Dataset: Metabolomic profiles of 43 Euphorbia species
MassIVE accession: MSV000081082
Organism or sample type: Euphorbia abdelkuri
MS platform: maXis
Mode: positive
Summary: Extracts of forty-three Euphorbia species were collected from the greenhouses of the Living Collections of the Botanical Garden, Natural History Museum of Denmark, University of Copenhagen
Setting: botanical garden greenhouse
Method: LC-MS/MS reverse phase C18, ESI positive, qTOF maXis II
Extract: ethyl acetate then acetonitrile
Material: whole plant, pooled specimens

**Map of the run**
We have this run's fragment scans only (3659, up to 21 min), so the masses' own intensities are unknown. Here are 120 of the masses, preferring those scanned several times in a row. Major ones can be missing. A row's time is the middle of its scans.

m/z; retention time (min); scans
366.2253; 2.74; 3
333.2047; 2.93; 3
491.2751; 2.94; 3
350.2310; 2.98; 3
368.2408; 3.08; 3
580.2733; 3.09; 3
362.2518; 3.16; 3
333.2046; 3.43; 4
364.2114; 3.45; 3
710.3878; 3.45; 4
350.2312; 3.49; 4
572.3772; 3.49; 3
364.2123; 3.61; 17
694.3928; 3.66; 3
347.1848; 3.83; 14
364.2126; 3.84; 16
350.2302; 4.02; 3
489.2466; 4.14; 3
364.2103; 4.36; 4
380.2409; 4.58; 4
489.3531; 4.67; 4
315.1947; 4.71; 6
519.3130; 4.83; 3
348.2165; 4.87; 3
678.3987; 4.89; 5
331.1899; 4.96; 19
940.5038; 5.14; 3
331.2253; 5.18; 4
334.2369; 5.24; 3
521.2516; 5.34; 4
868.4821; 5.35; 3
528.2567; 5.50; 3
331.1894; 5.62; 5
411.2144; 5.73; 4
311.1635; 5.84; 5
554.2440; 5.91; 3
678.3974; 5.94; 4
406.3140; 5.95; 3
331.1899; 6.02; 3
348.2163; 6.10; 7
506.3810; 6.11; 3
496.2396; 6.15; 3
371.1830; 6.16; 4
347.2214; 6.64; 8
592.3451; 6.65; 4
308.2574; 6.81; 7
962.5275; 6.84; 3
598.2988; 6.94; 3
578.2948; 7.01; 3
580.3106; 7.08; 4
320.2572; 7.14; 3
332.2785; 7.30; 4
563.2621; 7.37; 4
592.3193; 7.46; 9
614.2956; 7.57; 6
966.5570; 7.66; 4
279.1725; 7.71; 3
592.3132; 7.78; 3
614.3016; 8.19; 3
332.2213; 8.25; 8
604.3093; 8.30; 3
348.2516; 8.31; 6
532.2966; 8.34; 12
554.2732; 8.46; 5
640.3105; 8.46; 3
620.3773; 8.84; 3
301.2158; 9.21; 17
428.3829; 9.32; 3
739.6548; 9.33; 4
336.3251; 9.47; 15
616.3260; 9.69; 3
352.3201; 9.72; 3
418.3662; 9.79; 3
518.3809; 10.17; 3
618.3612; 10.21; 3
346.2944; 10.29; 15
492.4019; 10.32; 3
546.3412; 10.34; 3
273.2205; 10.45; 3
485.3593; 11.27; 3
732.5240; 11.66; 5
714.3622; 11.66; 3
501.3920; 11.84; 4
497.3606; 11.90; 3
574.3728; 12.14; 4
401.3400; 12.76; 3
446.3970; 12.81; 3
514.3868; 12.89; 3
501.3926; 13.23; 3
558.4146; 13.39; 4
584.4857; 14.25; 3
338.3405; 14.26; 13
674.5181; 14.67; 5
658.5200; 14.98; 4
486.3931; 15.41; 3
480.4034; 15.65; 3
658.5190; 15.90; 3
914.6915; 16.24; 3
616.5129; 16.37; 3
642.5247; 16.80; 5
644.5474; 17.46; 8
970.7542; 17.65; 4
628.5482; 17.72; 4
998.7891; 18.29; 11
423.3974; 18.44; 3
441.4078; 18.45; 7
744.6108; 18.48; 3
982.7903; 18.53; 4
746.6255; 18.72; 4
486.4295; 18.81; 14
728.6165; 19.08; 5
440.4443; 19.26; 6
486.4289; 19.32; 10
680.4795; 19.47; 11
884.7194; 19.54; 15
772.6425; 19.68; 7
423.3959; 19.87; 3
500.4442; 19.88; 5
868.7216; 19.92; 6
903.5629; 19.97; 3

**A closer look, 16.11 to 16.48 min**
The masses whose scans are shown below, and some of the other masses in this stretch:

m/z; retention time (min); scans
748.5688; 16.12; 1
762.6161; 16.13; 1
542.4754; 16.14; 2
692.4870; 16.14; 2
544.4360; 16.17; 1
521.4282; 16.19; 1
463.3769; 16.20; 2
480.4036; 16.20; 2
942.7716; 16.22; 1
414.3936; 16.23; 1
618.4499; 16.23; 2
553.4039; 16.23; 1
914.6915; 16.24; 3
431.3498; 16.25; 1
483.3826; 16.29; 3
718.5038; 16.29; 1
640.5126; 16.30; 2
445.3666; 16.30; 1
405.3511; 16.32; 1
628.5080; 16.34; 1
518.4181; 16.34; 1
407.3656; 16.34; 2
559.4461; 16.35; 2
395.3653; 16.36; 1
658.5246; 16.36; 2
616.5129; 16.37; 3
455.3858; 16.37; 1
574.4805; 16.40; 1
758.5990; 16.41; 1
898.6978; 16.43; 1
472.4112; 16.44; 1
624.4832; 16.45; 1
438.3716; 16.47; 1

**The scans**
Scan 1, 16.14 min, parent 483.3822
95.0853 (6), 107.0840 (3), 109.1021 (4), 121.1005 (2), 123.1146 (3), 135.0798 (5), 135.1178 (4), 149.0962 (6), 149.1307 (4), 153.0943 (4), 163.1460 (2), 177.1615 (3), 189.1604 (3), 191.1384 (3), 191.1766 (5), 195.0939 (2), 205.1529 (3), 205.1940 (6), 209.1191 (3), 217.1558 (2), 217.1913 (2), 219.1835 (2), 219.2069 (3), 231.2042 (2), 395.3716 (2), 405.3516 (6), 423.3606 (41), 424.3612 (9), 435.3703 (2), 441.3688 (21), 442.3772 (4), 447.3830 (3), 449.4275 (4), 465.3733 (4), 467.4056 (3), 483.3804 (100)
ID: Best ion formula, uncertain: C32H51O3+. This ion alone may not settle the call. Confidence 0.65.
Peak formulas, by exact mass:
  483.3804: precursor
  441.3688: C30H49O2+
  423.3606: C30H47O+
  205.1940: C15H25+
  135.0798: C9H11O+
  107.0840: C8H11+
  95.0853: C7H11+

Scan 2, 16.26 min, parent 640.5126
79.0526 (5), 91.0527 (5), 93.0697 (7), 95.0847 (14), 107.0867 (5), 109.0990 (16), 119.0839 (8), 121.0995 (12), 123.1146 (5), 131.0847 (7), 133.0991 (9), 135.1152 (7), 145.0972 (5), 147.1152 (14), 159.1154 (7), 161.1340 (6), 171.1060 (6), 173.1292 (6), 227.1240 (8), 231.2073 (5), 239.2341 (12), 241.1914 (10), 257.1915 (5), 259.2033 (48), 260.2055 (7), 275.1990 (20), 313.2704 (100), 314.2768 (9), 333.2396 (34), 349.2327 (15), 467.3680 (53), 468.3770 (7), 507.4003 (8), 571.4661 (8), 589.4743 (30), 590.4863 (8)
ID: Best ion formula, uncertain: C37H70NO7+. The call may need more than this one scan. Confidence 0.60.
Peak formulas, by exact mass:
  507.4003: C31H55O5+
  467.3680: C28H51O5+
  333.2396: C21H33O3+
  313.2704: C19H37O3+
  275.1990: C18H27O2+
  259.2033: C18H27O+
  159.1154: C12H15+
  147.1152: C11H15+
  135.1152: C10H15+
  131.0847: C10H11+
  119.0839: C9H11+
  95.0847: C7H11+
  93.0697: C7H9+
  91.0527: C7H7+

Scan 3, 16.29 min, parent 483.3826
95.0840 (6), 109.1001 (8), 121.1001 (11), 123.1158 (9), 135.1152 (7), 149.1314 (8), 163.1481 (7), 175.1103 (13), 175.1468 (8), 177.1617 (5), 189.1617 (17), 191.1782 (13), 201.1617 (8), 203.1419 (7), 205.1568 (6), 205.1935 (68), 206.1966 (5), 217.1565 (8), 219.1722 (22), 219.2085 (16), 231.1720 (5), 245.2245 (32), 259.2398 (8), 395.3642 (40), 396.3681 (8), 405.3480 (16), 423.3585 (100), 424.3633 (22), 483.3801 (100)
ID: C32H51O3+; most likely C32H50O3 as [M+H]+. No structure assigned. Confidence 0.87.
Peak formulas, by exact mass:
  483.3801: precursor
  423.3585: C30H47O+
  405.3480: C30H45+
  395.3642: C29H47+
  259.2398: C19H31+
  245.2245: C18H29+
  231.1720: C16H23O+
  219.2085: C16H27+
  219.1722: C15H23O+
  217.1565: C15H21O+
  205.1935: C15H25+
  205.1568: C14H21O+
  203.1419: C14H19O+
  201.1617: C15H21+
  189.1617: C14H21+
  177.1617: C13H21+
  175.1468: C13H19+
  175.1103: C12H15O+
  135.1152: C10H15+
  123.1158: C9H15+
  109.1001: C8H13+
  95.0840: C7H11+

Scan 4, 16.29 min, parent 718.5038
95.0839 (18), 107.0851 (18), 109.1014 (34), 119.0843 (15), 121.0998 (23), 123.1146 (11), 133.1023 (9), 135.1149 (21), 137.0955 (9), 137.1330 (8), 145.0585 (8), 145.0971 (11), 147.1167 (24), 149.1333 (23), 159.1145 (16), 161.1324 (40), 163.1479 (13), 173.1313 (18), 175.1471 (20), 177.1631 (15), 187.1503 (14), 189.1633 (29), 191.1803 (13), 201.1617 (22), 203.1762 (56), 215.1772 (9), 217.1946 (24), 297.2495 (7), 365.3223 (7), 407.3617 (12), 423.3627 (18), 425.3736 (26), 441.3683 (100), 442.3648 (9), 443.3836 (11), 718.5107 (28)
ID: Low-mass fragments fit 173.1313 C13H17+, 137.0955 C9H13O+, 119.0843 C9H11+, 107.0851 C8H11+.

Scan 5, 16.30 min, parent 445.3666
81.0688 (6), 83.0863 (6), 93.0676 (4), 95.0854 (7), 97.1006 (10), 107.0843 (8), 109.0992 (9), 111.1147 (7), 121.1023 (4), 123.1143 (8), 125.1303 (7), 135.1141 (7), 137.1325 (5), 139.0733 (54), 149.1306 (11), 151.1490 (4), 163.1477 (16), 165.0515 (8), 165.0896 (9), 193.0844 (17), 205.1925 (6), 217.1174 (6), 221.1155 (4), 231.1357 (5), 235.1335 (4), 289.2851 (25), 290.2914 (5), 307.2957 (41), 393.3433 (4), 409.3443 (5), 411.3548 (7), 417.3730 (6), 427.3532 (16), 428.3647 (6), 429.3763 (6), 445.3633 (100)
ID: Composition C29H49O3+; not identified further. A better scan would help confirm this.

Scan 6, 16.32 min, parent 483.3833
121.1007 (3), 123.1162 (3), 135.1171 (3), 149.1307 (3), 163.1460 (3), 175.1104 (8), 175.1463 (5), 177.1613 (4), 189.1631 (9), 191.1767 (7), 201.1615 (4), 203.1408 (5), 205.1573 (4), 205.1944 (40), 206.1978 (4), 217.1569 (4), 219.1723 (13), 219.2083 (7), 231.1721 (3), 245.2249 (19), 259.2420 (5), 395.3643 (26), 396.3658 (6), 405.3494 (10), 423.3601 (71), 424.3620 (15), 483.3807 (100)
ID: C32H51O3+; most likely C32H50O3 as [M+H]+. No structure assigned. Confidence 0.87.
Peak formulas, by exact mass:
  483.3807: precursor
  423.3601: C30H47O+
  405.3494: C30H45+
  395.3643: C29H47+
  245.2249: C18H29+
  231.1721: C16H23O+
  219.2083: C16H27+
  219.1723: C15H23O+
  217.1569: C15H21O+
  205.1944: C15H25+
  205.1573: C14H21O+
  203.1408: C14H19O+
  201.1615: C15H21+
  189.1631: C14H21+
  175.1463: C13H19+
  175.1104: C12H15O+
  123.1162: C9H15+

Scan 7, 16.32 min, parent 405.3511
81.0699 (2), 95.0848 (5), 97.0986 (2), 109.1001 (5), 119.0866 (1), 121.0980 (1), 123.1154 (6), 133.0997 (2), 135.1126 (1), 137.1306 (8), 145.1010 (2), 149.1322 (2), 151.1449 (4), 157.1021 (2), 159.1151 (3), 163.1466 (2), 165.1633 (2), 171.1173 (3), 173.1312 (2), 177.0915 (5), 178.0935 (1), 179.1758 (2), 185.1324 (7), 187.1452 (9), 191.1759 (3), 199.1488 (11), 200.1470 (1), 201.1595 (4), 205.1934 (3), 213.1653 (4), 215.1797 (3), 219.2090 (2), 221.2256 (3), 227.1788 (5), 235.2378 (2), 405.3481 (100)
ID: Best ion formula, uncertain: C30H45+. Possibly formed in the source.

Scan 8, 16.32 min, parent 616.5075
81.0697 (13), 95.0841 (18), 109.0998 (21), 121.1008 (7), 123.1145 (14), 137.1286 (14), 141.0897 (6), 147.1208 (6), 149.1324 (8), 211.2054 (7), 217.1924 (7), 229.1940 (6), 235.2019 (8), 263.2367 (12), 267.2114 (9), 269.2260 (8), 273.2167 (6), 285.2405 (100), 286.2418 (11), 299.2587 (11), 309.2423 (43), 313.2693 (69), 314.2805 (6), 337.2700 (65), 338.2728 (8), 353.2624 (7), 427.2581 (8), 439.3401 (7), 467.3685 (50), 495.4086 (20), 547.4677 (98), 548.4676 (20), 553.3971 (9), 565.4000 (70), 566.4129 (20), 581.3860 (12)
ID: Low-mass fragments fit 109.0998 C8H13+, 95.0841 C7H11+, 81.0697 C6H9+.

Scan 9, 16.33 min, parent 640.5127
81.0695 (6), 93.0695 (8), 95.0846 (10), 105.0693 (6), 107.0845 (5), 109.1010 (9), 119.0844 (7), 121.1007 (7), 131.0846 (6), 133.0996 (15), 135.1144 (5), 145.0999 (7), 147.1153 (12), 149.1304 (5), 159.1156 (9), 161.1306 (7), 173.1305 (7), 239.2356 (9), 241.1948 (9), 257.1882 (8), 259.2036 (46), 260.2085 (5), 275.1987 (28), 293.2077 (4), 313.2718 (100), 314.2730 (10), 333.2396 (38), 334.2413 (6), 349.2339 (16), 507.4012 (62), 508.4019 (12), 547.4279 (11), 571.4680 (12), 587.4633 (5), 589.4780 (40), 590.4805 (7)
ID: Best ion formula, uncertain: C37H70NO7+. This ion alone may not settle the call. Confidence 0.71.
Peak formulas, by exact mass:
  587.4633: C37H63O5+
  507.4012: C31H55O5+
  349.2339: C21H33O4+
  333.2396: C21H33O3+
  313.2718: C19H37O3+
  275.1987: C18H27O2+
  259.2036: C18H27O+
  257.1882: C18H25O+
  239.2356: C16H31O+
  173.1305: C13H17+
  161.1306: C12H17+
  159.1156: C12H15+
  147.1153: C11H15+
  145.0999: C11H13+
  133.0996: C10H13+
  131.0846: C10H11+
  119.0844: C9H11+
  109.1010: C8H13+
  107.0845: C8H11+
  105.0693: C8H9+
  95.0846: C7H11+
  93.0695: C7H9+
  81.0695: C6H9+

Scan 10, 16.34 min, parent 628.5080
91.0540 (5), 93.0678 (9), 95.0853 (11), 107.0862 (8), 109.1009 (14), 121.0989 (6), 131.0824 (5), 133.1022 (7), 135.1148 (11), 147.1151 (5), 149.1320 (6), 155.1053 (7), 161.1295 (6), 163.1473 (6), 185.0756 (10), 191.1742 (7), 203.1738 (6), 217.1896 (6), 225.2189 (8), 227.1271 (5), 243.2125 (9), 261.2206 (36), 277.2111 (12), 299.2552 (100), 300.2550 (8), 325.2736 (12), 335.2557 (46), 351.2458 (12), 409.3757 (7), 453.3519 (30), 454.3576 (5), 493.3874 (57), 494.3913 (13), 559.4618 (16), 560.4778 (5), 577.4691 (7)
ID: Best ion formula, uncertain: C36H70NO7+.
Peak formulas, by exact mass:
  335.2557: C21H35O3+
  325.2736: C23H35N+•
  299.2552: C18H35O3+
  261.2206: C18H29O+
  227.1271: C12H19O4+
  225.2189: C15H29O+
  163.1473: C12H19+
  155.1053: C9H15O2+
  147.1151: C11H15+
  109.1009: C8H13+
  95.0853: C7H11+
  91.0540: C7H7+

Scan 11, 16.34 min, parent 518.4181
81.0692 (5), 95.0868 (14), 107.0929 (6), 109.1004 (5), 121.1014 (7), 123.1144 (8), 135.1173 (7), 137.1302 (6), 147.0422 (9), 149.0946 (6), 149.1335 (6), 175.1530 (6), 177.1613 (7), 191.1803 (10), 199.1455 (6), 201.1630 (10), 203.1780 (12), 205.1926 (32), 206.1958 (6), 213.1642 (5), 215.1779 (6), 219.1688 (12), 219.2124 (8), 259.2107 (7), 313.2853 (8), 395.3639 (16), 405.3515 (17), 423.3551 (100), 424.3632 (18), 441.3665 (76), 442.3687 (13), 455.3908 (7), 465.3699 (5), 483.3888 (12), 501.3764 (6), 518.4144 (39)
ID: Best ion formula, uncertain: C32H56NO4+. This ion alone may not settle the call. Some main peaks are unassigned, so the spectrum may be mixed.

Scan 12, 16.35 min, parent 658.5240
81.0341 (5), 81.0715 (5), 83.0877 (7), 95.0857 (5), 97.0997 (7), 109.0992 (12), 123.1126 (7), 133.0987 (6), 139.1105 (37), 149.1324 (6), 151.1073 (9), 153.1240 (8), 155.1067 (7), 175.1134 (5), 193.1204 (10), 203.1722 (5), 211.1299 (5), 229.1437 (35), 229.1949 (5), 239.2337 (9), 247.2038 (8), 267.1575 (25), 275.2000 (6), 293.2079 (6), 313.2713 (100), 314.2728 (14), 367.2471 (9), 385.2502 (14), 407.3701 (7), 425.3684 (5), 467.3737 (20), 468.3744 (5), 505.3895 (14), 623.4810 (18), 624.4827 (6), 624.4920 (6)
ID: Composition C37H72NO8+; not identified further. Confidence 0.97.
Peak formulas, by exact mass:
  623.4810: C37H67O7+
  313.2713: C19H37O3+
  293.2079: C18H29O3+
  275.2000: C18H27O2+
  267.1575: C15H23O4+
  247.2038: C17H27O+
  229.1437: C15H19NO+•
  193.1204: C12H17O2+
  139.1105: C9H15O+
  97.0997: C7H13+
  95.0857: C7H11+

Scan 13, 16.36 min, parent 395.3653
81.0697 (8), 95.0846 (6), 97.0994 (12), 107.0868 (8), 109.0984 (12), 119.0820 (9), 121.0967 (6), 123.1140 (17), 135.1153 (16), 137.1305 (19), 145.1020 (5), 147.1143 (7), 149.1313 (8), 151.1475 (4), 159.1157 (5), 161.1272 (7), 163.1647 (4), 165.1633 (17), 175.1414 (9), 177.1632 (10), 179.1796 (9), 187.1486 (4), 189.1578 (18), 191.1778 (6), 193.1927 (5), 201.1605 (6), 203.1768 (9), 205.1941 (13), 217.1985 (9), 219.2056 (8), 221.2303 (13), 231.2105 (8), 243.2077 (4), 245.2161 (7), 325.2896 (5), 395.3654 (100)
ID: Low-mass fragments fit 165.1633 C12H21+, 161.1272 C7H17N2O2+, 159.1157 C12H15+, 151.1475 C11H19+, 135.1153 C10H15+, 95.0846 C7H11+, 81.0697 C6H9+.

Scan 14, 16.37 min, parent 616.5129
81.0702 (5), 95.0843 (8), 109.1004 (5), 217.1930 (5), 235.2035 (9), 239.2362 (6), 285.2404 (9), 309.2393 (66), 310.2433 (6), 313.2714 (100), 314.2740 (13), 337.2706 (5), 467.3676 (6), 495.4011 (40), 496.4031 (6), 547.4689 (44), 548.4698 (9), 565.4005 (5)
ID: Best ion formula, uncertain: C35H70NO7+.
Peak formulas, by exact mass:
  337.2706: C21H37O3+
  313.2714: C19H37O3+
  309.2393: C19H33O3+
  285.2404: C17H33O3+
  239.2362: C16H31O+
  235.2035: C16H27O+
  217.1930: C16H25+
  109.1004: C8H13+
  95.0843: C7H11+
  81.0702: C6H9+

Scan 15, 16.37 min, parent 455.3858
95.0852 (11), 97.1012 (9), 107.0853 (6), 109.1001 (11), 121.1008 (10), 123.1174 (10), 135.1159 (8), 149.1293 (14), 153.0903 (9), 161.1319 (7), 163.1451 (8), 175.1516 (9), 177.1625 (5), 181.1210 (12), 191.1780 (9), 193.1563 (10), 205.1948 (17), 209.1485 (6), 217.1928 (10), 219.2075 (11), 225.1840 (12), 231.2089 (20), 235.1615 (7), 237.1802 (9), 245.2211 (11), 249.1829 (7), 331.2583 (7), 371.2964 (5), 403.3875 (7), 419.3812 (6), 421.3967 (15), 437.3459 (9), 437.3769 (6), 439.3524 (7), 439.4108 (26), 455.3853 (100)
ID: Composition C31H51O2+; not identified further.

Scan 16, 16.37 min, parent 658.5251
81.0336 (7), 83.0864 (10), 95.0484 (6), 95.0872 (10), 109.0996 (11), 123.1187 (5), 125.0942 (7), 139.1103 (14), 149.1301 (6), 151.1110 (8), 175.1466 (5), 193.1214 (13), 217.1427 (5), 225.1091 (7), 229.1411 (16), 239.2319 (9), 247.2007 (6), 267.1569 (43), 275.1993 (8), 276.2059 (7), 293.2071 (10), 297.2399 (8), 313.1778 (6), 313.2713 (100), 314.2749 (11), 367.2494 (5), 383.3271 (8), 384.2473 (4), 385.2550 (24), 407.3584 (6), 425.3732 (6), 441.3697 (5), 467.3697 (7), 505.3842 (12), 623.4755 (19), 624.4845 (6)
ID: Best ion formula, uncertain: C37H72NO8+.
Peak formulas, by exact mass:
  467.3697: C28H51O5+
  385.2550: C21H37O6+
  313.2713: C19H37O3+
  313.1778: C20H25O3+
  297.2399: C18H33O3+
  275.1993: C18H27O2+
  267.1569: C15H23O4+
  229.1411: C12H21O4+
  217.1427: C11H21O4+
  193.1214: C12H17O2+
  175.1466: C13H19+
  151.1110: C10H15O+
  139.1103: C9H15O+
  109.0996: C8H13+
  95.0484: C6H7O+
  81.0336: C5H5O+

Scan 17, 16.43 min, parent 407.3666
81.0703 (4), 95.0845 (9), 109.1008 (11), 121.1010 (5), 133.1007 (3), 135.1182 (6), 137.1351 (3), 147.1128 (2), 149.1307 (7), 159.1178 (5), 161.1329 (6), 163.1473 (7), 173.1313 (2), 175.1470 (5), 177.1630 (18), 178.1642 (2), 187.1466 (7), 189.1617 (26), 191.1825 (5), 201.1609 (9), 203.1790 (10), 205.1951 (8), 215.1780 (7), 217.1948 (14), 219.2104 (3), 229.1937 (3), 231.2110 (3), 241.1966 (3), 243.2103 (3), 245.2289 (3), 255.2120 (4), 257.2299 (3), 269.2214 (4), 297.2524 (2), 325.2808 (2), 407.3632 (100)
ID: Best ion formula, uncertain: C30H47+. Possibly formed in the source. Confidence 0.87.
Peak formulas, by exact mass:
  407.3632: precursor
  243.2103: C18H27+
  229.1937: C17H25+
  215.1780: C16H23+
  203.1790: C15H23+
  189.1617: C14H21+
  187.1466: C14H19+
  177.1630: C13H21+
  175.1470: C13H19+
  173.1313: C13H17+
  163.1473: C12H19+
  133.1007: C10H13+
  109.1008: C8H13+
  95.0845: C7H11+
  81.0703: C6H9+

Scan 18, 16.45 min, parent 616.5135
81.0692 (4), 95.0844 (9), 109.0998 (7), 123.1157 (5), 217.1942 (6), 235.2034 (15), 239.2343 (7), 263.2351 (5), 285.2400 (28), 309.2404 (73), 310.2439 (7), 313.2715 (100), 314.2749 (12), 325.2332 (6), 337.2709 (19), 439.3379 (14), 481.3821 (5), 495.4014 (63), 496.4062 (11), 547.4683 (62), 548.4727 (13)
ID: Best ion formula, uncertain: C35H70NO7+.
Peak formulas, by exact mass:
  337.2709: C21H37O3+
  313.2715: C19H37O3+
  309.2404: C19H33O3+
  285.2400: C17H33O3+
  263.2351: C18H31O+
  239.2343: C16H31O+
  235.2034: C16H27O+
  217.1942: C16H25+
  123.1157: C9H15+
  109.0998: C8H13+
  95.0844: C7H11+
  81.0692: C6H9+

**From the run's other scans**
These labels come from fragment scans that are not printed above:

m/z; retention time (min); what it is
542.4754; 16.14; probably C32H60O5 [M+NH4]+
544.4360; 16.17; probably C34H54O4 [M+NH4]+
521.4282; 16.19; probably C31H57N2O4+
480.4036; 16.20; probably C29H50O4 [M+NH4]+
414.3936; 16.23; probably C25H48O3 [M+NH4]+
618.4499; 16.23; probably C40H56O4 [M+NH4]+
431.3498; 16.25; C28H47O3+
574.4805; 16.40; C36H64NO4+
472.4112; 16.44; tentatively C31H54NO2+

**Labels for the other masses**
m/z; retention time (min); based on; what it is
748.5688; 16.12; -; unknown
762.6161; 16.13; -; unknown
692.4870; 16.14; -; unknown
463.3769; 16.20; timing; probably [M+H]+ of the molecule that gives 480.4036 (C29H50O4)
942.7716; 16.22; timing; probably [2M+NH4]+ of the molecule that gives 480.4036 (C29H50O4)
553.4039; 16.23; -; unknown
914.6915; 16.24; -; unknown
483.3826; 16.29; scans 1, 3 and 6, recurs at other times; probably C32H50O3 [M+H]+ (perhaps background, or a peak's tail)
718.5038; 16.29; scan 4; unknown
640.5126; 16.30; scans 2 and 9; tentatively C37H70NO7+
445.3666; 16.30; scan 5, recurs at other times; probably C29H49O3+ (perhaps background, or a peak's tail)
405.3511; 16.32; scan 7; tentatively C30H45+
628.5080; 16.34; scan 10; tentatively C36H70NO7+
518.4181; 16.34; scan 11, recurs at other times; tentatively C32H56NO4+ (the spectrum may be mixed) (perhaps background, or a peak's tail)
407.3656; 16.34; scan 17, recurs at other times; tentatively C30H47+ (perhaps background, or a peak's tail)
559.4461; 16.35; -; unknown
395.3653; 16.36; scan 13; unknown
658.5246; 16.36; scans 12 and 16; C37H72NO8+
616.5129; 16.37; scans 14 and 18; tentatively C35H70NO7+
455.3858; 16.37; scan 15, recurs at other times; probably C31H51O2+ (perhaps background, or a peak's tail)
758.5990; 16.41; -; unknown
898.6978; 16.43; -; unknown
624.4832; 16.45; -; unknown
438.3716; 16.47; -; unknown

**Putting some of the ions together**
- At 16.20 min, 3 masses probably come from one molecule, C29H50O4: 480.4036 [M+NH4]+, 463.3769 [M+H]+ and 942.7716 [2M+NH4]+.